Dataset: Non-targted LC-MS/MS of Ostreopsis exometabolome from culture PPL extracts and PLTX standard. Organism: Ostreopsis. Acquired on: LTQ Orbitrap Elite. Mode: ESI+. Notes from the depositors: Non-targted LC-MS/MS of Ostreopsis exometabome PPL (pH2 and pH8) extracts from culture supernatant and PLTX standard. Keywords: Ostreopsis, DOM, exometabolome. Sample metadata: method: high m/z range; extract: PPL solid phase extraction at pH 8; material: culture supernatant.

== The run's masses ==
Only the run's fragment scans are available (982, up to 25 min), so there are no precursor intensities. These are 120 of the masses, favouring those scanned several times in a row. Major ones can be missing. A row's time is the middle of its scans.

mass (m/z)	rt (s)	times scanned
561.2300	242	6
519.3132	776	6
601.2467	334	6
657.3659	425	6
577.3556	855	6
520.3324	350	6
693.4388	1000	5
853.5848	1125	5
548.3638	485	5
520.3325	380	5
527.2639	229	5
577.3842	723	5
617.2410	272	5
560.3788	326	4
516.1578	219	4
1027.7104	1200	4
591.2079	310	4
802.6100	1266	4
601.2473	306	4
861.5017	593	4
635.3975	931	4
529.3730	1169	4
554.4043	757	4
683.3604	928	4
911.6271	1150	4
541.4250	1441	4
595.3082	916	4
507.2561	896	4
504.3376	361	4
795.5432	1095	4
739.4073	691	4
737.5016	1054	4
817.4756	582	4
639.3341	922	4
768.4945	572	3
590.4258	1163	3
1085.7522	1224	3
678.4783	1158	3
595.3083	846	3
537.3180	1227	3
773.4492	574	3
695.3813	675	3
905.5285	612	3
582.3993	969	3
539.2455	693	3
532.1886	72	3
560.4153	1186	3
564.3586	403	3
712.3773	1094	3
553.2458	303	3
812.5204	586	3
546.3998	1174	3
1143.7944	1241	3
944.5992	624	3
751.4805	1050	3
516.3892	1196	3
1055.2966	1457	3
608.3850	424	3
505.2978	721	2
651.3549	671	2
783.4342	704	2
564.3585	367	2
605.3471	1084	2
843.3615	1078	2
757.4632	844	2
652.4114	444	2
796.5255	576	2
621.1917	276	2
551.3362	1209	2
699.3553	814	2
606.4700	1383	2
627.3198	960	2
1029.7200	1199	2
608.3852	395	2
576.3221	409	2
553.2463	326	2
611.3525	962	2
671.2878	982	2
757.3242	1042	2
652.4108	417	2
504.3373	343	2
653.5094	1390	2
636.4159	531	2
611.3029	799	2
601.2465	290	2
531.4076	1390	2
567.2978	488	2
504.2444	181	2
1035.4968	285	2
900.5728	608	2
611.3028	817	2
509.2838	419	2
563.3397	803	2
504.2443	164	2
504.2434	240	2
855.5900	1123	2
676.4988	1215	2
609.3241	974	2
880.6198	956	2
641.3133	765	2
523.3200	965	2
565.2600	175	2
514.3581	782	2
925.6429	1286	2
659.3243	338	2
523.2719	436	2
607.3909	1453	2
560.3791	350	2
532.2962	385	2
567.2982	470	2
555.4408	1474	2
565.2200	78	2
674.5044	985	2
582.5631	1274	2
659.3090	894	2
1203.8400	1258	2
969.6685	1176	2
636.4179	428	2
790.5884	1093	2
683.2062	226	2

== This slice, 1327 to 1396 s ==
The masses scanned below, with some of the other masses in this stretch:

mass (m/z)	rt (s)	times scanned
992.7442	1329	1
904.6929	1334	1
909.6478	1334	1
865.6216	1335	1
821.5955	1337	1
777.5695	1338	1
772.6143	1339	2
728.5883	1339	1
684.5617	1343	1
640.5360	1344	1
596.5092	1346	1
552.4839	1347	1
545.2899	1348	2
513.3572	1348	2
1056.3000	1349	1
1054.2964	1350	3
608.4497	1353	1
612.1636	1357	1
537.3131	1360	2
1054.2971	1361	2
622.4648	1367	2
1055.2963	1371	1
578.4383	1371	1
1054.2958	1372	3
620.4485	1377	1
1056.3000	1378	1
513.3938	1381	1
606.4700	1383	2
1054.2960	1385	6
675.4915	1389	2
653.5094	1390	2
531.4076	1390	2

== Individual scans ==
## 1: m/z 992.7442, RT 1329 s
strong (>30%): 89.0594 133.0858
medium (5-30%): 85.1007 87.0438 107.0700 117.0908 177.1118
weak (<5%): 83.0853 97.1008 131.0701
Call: [M+NH4]+ of C50H102O17; a weak lead is CCCCCCCCCCCCCCCCCCOCCOCCOCCOCCOCCOCCOCCOCCOCCOCCOCCOCCOCCOCCOCCOCCO or something close to it. Confidence 0.51.
Peak assignments: 177.1118 C8H17O4+; 133.0858 C6H13O3+; 131.0701 C6H11O3+; 117.0908 C6H13O2+; 107.0700 C4H11O3+; 97.1008 C7H13+; 89.0594 C4H9O2+; 87.0438 C4H7O2+; 85.1007 C6H13+; 83.0853 C6H11+

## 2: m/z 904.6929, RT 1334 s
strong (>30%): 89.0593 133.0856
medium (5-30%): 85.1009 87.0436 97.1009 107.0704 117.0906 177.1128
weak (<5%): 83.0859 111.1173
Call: C46H98NO15+; most likely C46H94O15 as [M+NH4]+. No structure assigned. Confidence 0.86. Likely class: Organooxygen compounds.
Chance of each structure for C46H94O15 [M+NH4]+: CCCCCCCCCCCCCCCCCCOCCOCCOCCOCCOCCOCCOCCOCCOCCOCCOCCOCCOCCOCCO: 0.48; none of these: 0.52
Peak assignments: 177.1128 C8H17O4+; 133.0856 C6H13O3+; 117.0906 C6H13O2+; 111.1173 C8H15+; 107.0704 C4H11O3+; 97.1009 C7H13+; 89.0593 C4H9O2+; 87.0436 C4H7O2+; 85.1009 C6H13+; 83.0859 C6H11+

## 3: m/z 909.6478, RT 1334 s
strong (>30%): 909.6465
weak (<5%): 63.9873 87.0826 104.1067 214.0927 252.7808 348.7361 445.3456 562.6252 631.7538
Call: Appears at about the same time as scan 2, and together they fit one molecule, C46H94O15, as [M+NH4]+ there and [M+Na]+ here. That would make the ion C46H94NaO15+.

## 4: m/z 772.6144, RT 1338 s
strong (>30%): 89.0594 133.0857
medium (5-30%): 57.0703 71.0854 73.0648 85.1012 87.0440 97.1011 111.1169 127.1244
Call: [M+NH4]+ of C40H82O12; a weak lead is CCCCCCCCCCCCCCCCCCOCCOCCOCCOCCOCCOCCOCCOCCOCCOCCOCCO or something close to it. Confidence 0.56. Likely class: Organooxygen compounds.
Peak assignments: 133.0857 C6H13O3+; 111.1169 C8H15+; 97.1011 C7H13+; 89.0594 C4H9O2+; 87.0440 C4H7O2+; 85.1012 C6H13+; 73.0648 C4H9O+; 71.0854 C5H11+; 57.0703 C4H9+

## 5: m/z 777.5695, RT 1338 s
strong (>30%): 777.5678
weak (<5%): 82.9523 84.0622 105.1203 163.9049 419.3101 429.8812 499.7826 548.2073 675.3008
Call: Elutes with scan 4, and together they fit one molecule, C40H82O12, as [M+NH4]+ there and [M+Na]+ here. So this ion is probably C40H82NaO12+.

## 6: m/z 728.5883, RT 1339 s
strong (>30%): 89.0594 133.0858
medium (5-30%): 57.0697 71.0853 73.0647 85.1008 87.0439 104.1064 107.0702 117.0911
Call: [M+NH4]+ of C38H78O11; a weak lead is CCCCCCCCCCCCCCCCCCOCCOCCOCCOCCOCCOCCOCCOCCOCCOCCO or something close to it. Confidence 0.68. Likely class: Organooxygen compounds.
Peak assignments: 117.0911 C6H13O2+; 107.0702 C4H11O3+; 87.0439 C4H7O2+; 85.1008 C6H13+; 73.0647 C4H9O+; 71.0853 C5H11+; 57.0697 C4H9+

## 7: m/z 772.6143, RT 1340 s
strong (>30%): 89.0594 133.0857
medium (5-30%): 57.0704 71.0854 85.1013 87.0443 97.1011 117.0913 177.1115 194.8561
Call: [M+NH4]+ of C40H82O12; a weak lead is CCCCCCCCCCCCCCCCCCOCCOCCOCCOCCOCCOCCOCCOCCOCCOCCOCCO or something close to it. Confidence 0.55. Likely class: Organooxygen compounds.
Peak assignments: 177.1115 C8H17O4+; 133.0857 C6H13O3+; 117.0913 C6H13O2+; 97.1011 C7H13+; 89.0594 C4H9O2+; 87.0443 C4H7O2+; 85.1013 C6H13+; 71.0854 C5H11+; 57.0704 C4H9+

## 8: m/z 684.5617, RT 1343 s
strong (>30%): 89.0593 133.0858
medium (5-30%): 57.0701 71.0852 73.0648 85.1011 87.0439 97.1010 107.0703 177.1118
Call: [M+NH4]+ of C36H74O10; a weak lead is CCCCCCCCCCCCCCCCCCOCCOCCOCCOCCOCCOCCOCCOCCOCCO or something close to it. Confidence 0.52. Likely class: Organooxygen compounds.
Peak assignments: 107.0703 C4H11O3+; 97.1010 C7H13+; 87.0439 C4H7O2+; 85.1011 C6H13+; 73.0648 C4H9O+; 71.0852 C5H11+; 57.0701 C4H9+

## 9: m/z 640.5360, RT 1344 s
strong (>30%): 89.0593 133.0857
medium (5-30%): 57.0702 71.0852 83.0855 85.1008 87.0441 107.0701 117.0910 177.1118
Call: [M+NH4]+ of C34H70O9; a weak lead is CCCCCCCCCCCCCCCCCCOCCOCCOCCOCCOCCOCCOCCOCCO or something close to it. Confidence 0.61. Likely class: Organooxygen compounds.
Peak assignments: 117.0910 C6H13O2+; 107.0701 C4H11O3+; 87.0441 C4H7O2+; 85.1008 C6H13+; 83.0855 C6H11+; 71.0852 C5H11+; 57.0702 C4H9+

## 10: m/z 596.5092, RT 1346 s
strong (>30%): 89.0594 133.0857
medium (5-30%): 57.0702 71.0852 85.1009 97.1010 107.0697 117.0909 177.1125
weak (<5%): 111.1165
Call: C32H70NO8+; most likely C32H66O8 as [M+NH4]+. No structure assigned. Confidence 0.96. Likely class: Organooxygen compounds.
Chance of each structure for C32H66O8 [M+NH4]+: CCCCCCCCCCCCCCCCCCOCCOCCOCCOCCOCCOCCOCCO: 0.51; none of these: 0.49
Peak assignments: 117.0909 C6H13O2+; 111.1165 C8H15+; 107.0697 C4H11O3+; 97.1010 C7H13+; 85.1009 C6H13+; 71.0852 C5H11+; 57.0702 C4H9+

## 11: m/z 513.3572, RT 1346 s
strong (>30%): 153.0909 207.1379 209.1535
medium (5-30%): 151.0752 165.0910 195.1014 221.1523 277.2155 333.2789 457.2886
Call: Tentative formulas, best first: C32H49O5+ 0.85. If C32H49O5+: assigned product ions: 333.2789 C22H37O2+, 277.2155 C18H29O2+, 221.1523 C14H21O2+, 209.1535 C13H21O2+, 207.1379 C13H19O2+, 195.1014 C11H15O3+, 165.0910 C10H13O2+, 153.0909 C9H13O2+, 151.0752 C9H11O2+. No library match.

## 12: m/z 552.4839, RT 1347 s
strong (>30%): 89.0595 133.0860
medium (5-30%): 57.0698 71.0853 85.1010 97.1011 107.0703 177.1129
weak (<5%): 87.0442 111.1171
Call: [M+NH4]+ of C30H62O7; a weak lead is CCCCCCCCCCCCCCCCCCOCCOCCOCCOCCOCCOCCO or something close to it. Confidence 0.66. Likely class: Organooxygen compounds.
Peak assignments: 107.0703 C4H11O3+; 97.1011 C7H13+; 87.0442 C4H7O2+; 85.1010 C6H13+; 71.0853 C5H11+; 57.0698 C4H9+

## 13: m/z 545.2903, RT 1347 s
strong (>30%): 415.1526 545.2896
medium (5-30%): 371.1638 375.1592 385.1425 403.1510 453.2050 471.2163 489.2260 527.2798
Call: Ion formula probably C34H41O6+. Confidence 0.64.
Peak assignments: 545.2896 precursor; 527.2798 C34H39O5+ loss of H2O; 489.2260 C30H33O6+ loss of C4H8; 471.2163 C30H31O5+ loss of C4H10O; 415.1526 C26H23O5+ loss of C8H18O; 385.1425 C25H21O4+ loss of C9H20O2; 375.1592 C24H23O4+ loss of C10H18O2; 371.1638 C25H23O3+ loss of C9H18O3

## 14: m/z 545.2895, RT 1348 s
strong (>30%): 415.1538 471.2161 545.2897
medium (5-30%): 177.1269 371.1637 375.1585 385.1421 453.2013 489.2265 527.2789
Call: Ion formula probably C34H41O6+. Confidence 0.64.
Peak assignments: 545.2897 precursor; 527.2789 C34H39O5+ loss of H2O; 489.2265 C30H33O6+ loss of C4H8; 471.2161 C30H31O5+ loss of C4H10O; 415.1538 C26H23O5+ loss of C8H18O; 385.1421 C25H21O4+ loss of C9H20O2; 375.1585 C24H23O4+ loss of C10H18O2; 371.1637 C25H23O3+ loss of C9H18O3; 177.1269 C12H17O+

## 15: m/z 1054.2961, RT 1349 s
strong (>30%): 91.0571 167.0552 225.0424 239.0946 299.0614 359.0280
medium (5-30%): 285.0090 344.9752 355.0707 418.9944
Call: Likely siloxane background ion. Confidence 0.95.

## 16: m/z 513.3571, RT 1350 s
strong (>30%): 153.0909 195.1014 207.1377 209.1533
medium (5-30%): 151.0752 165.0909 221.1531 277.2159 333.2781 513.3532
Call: Tentative formulas, best first: C32H49O5+ 0.89. If C32H49O5+: fragment formulas: 333.2781 C22H37O2+, 277.2159 C18H29O2+, 221.1531 C14H21O2+, 209.1533 C13H21O2+, 207.1377 C13H19O2+, 195.1014 C11H15O3+, 165.0909 C10H13O2+, 153.0909 C9H13O2+, 151.0752 C9H11O2+. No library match.

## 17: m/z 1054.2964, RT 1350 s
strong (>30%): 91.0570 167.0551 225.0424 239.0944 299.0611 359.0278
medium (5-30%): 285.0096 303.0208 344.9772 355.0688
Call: Likely siloxane background ion. Confidence 0.95.

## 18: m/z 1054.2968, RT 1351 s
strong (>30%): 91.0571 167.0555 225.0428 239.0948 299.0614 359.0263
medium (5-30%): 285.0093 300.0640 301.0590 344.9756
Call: Likely siloxane background ion. Confidence 0.95.

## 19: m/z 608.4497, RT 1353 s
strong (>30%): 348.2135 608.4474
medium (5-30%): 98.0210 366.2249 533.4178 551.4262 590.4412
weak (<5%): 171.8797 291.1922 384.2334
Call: Losses from the precursor: C2H5NO2 to 533.4178. Tentative formulas, best first: C33H63NNaO7+ 0.59. Top candidate: [M+Na]+ of C33H63NO7. If C33H63NNaO7+: fragments: 551.4262 C31H60NaO6+, 384.2334 C18H35NNaO6+, 366.2249 C18H33NNaO5+, 348.2135 C18H31NNaO4+, 291.1922 C16H28NaO3+, 98.0210 C2H5NNaO2+. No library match.

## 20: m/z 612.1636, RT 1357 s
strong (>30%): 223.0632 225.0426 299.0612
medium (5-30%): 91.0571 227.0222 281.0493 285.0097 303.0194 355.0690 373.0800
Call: Likely siloxane background ion. Confidence 0.95.

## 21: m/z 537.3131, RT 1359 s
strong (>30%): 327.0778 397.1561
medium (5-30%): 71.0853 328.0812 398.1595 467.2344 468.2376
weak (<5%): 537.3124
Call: [M+H]+ of C33H45O4P; a weak lead is tris[4-(2-methylbutan-2-yl)phenyl] phosphate, CCC(C)(C)c1ccc(OP(=O)(Oc2ccc(C(C)(C)CC)cc2)Oc2ccc(C(C)(C)CC)cc2)cc1 or something close to it. Confidence 0.50.
Chance of each structure for C33H45O4P [M+H]+: tris[4-(2-methylbutan-2-yl)phenyl] phosphate, CCC(C)(C)c1ccc(OP(=O)(Oc2ccc(C(C)(C)CC)cc2)Oc2ccc(C(C)(C)CC)cc2)cc1: 0.42; tris[2-(2-methylbutan-2-yl)phenyl] phosphate, CCC(C)(C)c1ccccc1OP(=O)(Oc1ccccc1C(C)(C)CC)Oc1ccccc1C(C)(C)CC: 0.10; none of these: 0.48
Peak assignments: 537.3124 precursor; 467.2344 C28H36O4P+ loss of C5H10; 397.1561 C23H26O4P+ loss of C10H20; 327.0778 C18H16O4P+; 71.0853 C5H11+

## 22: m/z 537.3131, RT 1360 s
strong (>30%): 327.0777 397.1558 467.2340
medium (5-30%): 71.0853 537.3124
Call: C33H46O4P+; most likely C33H45O4P as [M+H]+. No structure assigned. Confidence 0.78. Likely class: Organic phosphoric acids and derivatives.
Chance of each structure for C33H45O4P [M+H]+: tris[4-(2-methylbutan-2-yl)phenyl] phosphate, CCC(C)(C)c1ccc(OP(=O)(Oc2ccc(C(C)(C)CC)cc2)Oc2ccc(C(C)(C)CC)cc2)cc1: 0.49; tris[2-(2-methylbutan-2-yl)phenyl] phosphate, CCC(C)(C)c1ccccc1OP(=O)(Oc1ccccc1C(C)(C)CC)Oc1ccccc1C(C)(C)CC: 0.03; tris(4-pentan-3-ylphenyl) phosphate, CCC(CC)c1ccc(OP(=O)(Oc2ccc(C(CC)CC)cc2)Oc2ccc(C(CC)CC)cc2)cc1: 0.03; none of these: 0.45
Peak assignments: 537.3124 precursor; 467.2340 C28H36O4P+ loss of C5H10; 397.1558 C23H26O4P+ loss of C10H20; 327.0777 C18H16O4P+; 71.0853 C5H11+

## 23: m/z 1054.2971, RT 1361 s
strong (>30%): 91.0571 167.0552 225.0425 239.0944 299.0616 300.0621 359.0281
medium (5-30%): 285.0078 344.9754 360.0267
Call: Likely siloxane background ion. Confidence 0.95.

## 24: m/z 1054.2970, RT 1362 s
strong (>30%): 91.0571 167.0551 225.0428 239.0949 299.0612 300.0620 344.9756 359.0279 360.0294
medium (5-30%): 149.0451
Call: Likely siloxane background ion. Confidence 0.95.

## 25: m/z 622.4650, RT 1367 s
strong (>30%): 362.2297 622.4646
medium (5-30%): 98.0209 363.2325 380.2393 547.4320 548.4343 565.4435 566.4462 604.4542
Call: C34H65NNaO7+; most likely C34H65NO7 as [M+Na]+. No structure assigned. Confidence 0.98. Likely class: Carboxylic acids and derivatives.
Peak assignments: 622.4646 precursor; 604.4542 C34H63NNaO6+ loss of H2O; 547.4320 C32H60NaO5+ loss of C2H5NO2; 380.2393 C19H35NNaO5+; 362.2297 C19H33NNaO4+; 98.0209 C2H5NNaO2+

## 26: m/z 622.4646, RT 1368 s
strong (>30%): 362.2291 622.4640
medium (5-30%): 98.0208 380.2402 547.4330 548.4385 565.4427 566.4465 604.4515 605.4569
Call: C34H65NNaO7+; most likely C34H65NO7 as [M+Na]+. No structure assigned. Confidence 0.98. Likely class: Carboxylic acids and derivatives.
Peak assignments: 622.4640 precursor; 604.4515 C34H63NNaO6+ loss of H2O; 547.4330 C32H60NaO5+ loss of C2H5NO2; 380.2402 C19H35NNaO5+; 362.2291 C19H33NNaO4+; 98.0208 C2H5NNaO2+

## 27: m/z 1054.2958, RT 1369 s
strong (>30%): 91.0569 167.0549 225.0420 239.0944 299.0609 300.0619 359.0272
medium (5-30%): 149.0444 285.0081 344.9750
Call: Likely siloxane background ion. Confidence 0.95.

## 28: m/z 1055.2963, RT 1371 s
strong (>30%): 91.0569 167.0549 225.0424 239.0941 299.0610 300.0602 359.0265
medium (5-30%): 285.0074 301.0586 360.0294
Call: Likely siloxane background ion. Confidence 0.95.

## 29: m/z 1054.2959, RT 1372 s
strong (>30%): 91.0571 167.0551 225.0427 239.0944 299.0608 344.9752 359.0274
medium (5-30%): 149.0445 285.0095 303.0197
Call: Likely siloxane background ion. Confidence 0.95.

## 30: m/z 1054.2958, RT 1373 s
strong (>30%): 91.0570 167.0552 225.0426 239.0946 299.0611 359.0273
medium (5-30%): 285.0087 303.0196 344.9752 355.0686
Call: Likely siloxane background ion. Confidence 0.95.

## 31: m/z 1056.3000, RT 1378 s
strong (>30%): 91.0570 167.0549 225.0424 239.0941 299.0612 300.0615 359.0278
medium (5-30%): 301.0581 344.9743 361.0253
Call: Likely siloxane background ion. Confidence 0.95.

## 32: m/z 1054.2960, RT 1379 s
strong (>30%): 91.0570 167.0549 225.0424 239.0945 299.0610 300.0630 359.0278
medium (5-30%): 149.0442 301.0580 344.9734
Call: Likely siloxane background ion. Confidence 0.95.

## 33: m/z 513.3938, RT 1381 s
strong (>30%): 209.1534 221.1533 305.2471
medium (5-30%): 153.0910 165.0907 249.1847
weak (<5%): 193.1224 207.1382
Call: Tentative formulas, best first: C33H53O4+ 0.89. If C33H53O4+: peaks explained: 305.2471 C20H33O2+, 249.1847 C16H25O2+, 221.1533 C14H21O2+, 209.1534 C13H21O2+, 165.0907 C10H13O2+, 153.0910 C9H13O2+. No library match.

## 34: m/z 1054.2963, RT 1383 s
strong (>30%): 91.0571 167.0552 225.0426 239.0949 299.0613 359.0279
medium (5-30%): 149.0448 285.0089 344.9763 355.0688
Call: Likely siloxane background ion. Confidence 0.95.

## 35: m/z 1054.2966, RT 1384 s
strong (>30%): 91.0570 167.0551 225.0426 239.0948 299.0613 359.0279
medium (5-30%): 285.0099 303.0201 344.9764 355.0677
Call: Likely siloxane background ion. Confidence 0.95.

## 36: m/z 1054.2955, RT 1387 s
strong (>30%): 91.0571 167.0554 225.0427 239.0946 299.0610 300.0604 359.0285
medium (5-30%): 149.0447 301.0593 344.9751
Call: Likely siloxane background ion. Confidence 0.95.

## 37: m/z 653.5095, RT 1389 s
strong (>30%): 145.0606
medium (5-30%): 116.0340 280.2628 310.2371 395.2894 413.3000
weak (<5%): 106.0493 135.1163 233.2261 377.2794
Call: C37H69N2O7+; most likely C37H68N2O7 as [M+H]+. No structure assigned. Confidence 1.00. Likely class: Carboxylic acids and derivatives.
Chance of each structure for C37H68N2O7 [M+H]+: CC(C)CCCCCCCC=CCCC(=O)OC(CCCCCCCCCCCC(C)C)CC(=O)NCC(=O)NC(CO)C(=O)O: 0.46; CCCCCC=CCCCCCCCC(=O)OC(CCCCCCCC)CCCCCCCC(=O)NCC(=O)NC(CO)C(=O)O: 0.09; none of these: 0.45
Peak assignments: 413.3000 C22H41N2O5+; 395.2894 C22H39N2O4+; 310.2371 C18H32NO3+; 280.2628 C18H34NO+; 145.0606 C5H9N2O3+; 116.0340 C4H6NO3+

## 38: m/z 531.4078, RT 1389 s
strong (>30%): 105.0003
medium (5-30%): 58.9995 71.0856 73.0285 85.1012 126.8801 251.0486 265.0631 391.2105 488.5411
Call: Ion formula probably C30H59O5S+. Confidence 0.82.
Chance of each structure for C30H58O5S [M+H]+: Didodecyl 3,3'-sulphinylbispropionate, CCCCCCCCCCCCOC(=O)CC[S+]([O-])CCC(=O)OCCCCCCCCCCCC: 0.46; dibutyl 2-(1-hexadecoxyethylsulfanyl)butanedioate, CCCCCCCCCCCCCCCCOC(C)SC(CC(=O)OCCCC)C(=O)OCCCC: 0.05; none of these: 0.49
Peak assignments: 105.0003 C3H5O2S+; 85.1012 C6H13+; 73.0285 C3H5O2+; 71.0856 C5H11+

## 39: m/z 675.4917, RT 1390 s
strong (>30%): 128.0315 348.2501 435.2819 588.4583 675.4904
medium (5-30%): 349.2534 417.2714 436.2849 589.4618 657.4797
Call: Elutes with scan 37, and together they fit one molecule, C37H68N2O7, as [M+H]+ there and [M+Na]+ here. [M+Na]+ of C37H68N2O7; a weak lead is CC(C)CCCCCCCC=CCCC(=O)OC(CCCCCCCCCCCC(C)C)CC(=O)NCC(=O)NC(CO)C(=O)O or something close to it. Confidence 0.52. Likely class: Carboxylic acids and derivatives.
Chance of each structure for C37H68N2O7 [M+Na]+: CC(C)CCCCCCCC=CCCC(=O)OC(CCCCCCCCCCCC(C)C)CC(=O)NCC(=O)NC(CO)C(=O)O: 0.41; CCCCCC=CCCCCCCCC(=O)OC(CCCCCCCC)CCCCCCCC(=O)NCC(=O)NC(CO)C(=O)O: 0.10; CCCCCC=CCCCCCCCC(=O)OC(CCCCCCC)CCCCCCCCC(=O)NCC(=O)NC(CO)C(=O)O (in silico): 0.04; none of these: 0.45
Peak assignments: 675.4904 precursor; 657.4797 C37H66N2NaO6+ loss of H2O; 435.2819 C22H40N2NaO5+; 417.2714 C22H38N2NaO4+; 348.2501 C19H35NNaO3+; 128.0315 C3H7NNaO3+

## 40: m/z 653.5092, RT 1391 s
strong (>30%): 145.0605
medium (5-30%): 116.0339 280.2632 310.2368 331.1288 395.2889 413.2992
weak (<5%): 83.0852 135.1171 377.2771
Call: Appears at about the same time as scan 39, and together they fit one molecule, C37H68N2O7, as [M+Na]+ there and [M+H]+ here. The ion is then C37H69N2O7+.
Chance of each structure for C37H68N2O7 [M+H]+: CC(C)CCCCCCCC=CCCC(=O)OC(CCCCCCCCCCCC(C)C)CC(=O)NCC(=O)NC(CO)C(=O)O: 0.46; CCCCCC=CCCCCCCCC(=O)OC(CCCCCCCC)CCCCCCCC(=O)NCC(=O)NC(CO)C(=O)O: 0.09; none of these: 0.45
Peak assignments: 413.2992 C22H41N2O5+; 395.2889 C22H39N2O4+; 310.2368 C18H32NO3+; 280.2632 C18H34NO+; 145.0605 C5H9N2O3+; 116.0339 C4H6NO3+

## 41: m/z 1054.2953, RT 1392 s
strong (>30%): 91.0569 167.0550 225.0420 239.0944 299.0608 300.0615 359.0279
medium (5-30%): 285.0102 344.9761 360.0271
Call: Likely siloxane background ion. Confidence 0.95.

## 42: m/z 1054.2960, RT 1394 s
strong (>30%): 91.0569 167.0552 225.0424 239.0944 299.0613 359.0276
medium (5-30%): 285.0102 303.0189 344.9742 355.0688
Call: Likely siloxane background ion. Confidence 0.95.

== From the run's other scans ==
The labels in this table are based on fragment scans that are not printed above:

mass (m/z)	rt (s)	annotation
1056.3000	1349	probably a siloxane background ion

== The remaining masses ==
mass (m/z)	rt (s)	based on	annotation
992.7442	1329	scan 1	tentatively CCCCCCCCCCCCCCCCCCOCCOCCOCCOCCOCCOCCOCCOCCOCCOCCOCCOCCOCCOCCOCCOCCO or an isomer, C50H102O17 [M+NH4]+, usually a lab contaminant
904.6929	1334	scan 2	probably C46H94O15 [M+NH4]+
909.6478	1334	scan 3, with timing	probably [M+Na]+ of the molecule that gives 904.6929 (C46H94O15)
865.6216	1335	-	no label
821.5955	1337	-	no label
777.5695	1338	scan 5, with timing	probably [M+Na]+ of the molecule that gives 772.6143 (C40H82O12), usually a lab contaminant
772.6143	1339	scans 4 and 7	tentatively CCCCCCCCCCCCCCCCCCOCCOCCOCCOCCOCCOCCOCCOCCOCCOCCOCCO or an isomer, C40H82O12 [M+NH4]+, usually a lab contaminant
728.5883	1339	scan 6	tentatively CCCCCCCCCCCCCCCCCCOCCOCCOCCOCCOCCOCCOCCOCCOCCOCCO or an isomer, C38H78O11 [M+NH4]+, usually a lab contaminant
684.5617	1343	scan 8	tentatively CCCCCCCCCCCCCCCCCCOCCOCCOCCOCCOCCOCCOCCOCCOCCO or an isomer, C36H74O10 [M+NH4]+, usually a lab contaminant
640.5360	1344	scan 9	tentatively CCCCCCCCCCCCCCCCCCOCCOCCOCCOCCOCCOCCOCCOCCO or an isomer, C34H70O9 [M+NH4]+, usually a lab contaminant
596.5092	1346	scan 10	probably C32H66O8 [M+NH4]+
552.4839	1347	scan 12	tentatively CCCCCCCCCCCCCCCCCCOCCOCCOCCOCCOCCOCCO or an isomer, C30H62O7 [M+NH4]+, usually a lab contaminant
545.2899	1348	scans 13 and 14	tentatively C34H41O6+
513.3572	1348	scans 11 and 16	no label
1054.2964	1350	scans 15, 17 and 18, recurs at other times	probably a siloxane background ion (perhaps background, or a peak's tail)
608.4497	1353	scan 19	no label
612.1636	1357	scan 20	probably a siloxane background ion
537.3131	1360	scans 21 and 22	tentatively tris[4-(2-methylbutan-2-yl)phenyl] phosphate or an isomer, C33H45O4P [M+H]+, usually a lab contaminant
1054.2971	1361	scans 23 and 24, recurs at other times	probably a siloxane background ion (perhaps background, or a peak's tail)
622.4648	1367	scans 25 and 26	probably C34H65NO7 [M+Na]+
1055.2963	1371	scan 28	probably a siloxane background ion
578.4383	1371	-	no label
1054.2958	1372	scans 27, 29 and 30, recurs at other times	probably a siloxane background ion (perhaps background, or a peak's tail)
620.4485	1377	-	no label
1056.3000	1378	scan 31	probably a siloxane background ion
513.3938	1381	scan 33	no label
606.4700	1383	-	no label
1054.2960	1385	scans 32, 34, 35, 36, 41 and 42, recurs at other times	probably a siloxane background ion (perhaps background, or a peak's tail)
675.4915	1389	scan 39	tentatively CC(C)CCCCCCCC=CCCC(=O)OC(CCCCCCCCCCCC(C)C)CC(=O)NCC(=O)NC(CO)C(=O)O or an isomer, C37H68N2O7 [M+Na]+
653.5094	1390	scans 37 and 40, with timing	probably [M+H]+ of the molecule that gives 675.4915 (C37H68N2O7)
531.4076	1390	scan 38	tentatively C30H59O5S+

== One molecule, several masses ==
- At 1334 s, 2 masses probably come from one molecule, C46H94O15: 904.6929 [M+NH4]+ and 909.6478 [M+Na]+.
- At 1339 s, 2 masses probably come from one molecule, tentatively CCCCCCCCCCCCCCCCCCOCCOCCOCCOCCOCCOCCOCCOCCOCCOCCOCCO or an isomer (C40H82O12), usually a lab contaminant: 772.6143 [M+NH4]+ and 777.5695 [M+Na]+.
- At 1389 s, 2 masses probably come from one molecule, tentatively CC(C)CCCCCCCC=CCCC(=O)OC(CCCCCCCCCCCC(C)C)CC(=O)NCC(=O)NC(CO)C(=O)O or an isomer (C37H68N2O7): 675.4915 [M+Na]+ and 653.5094 [M+H]+.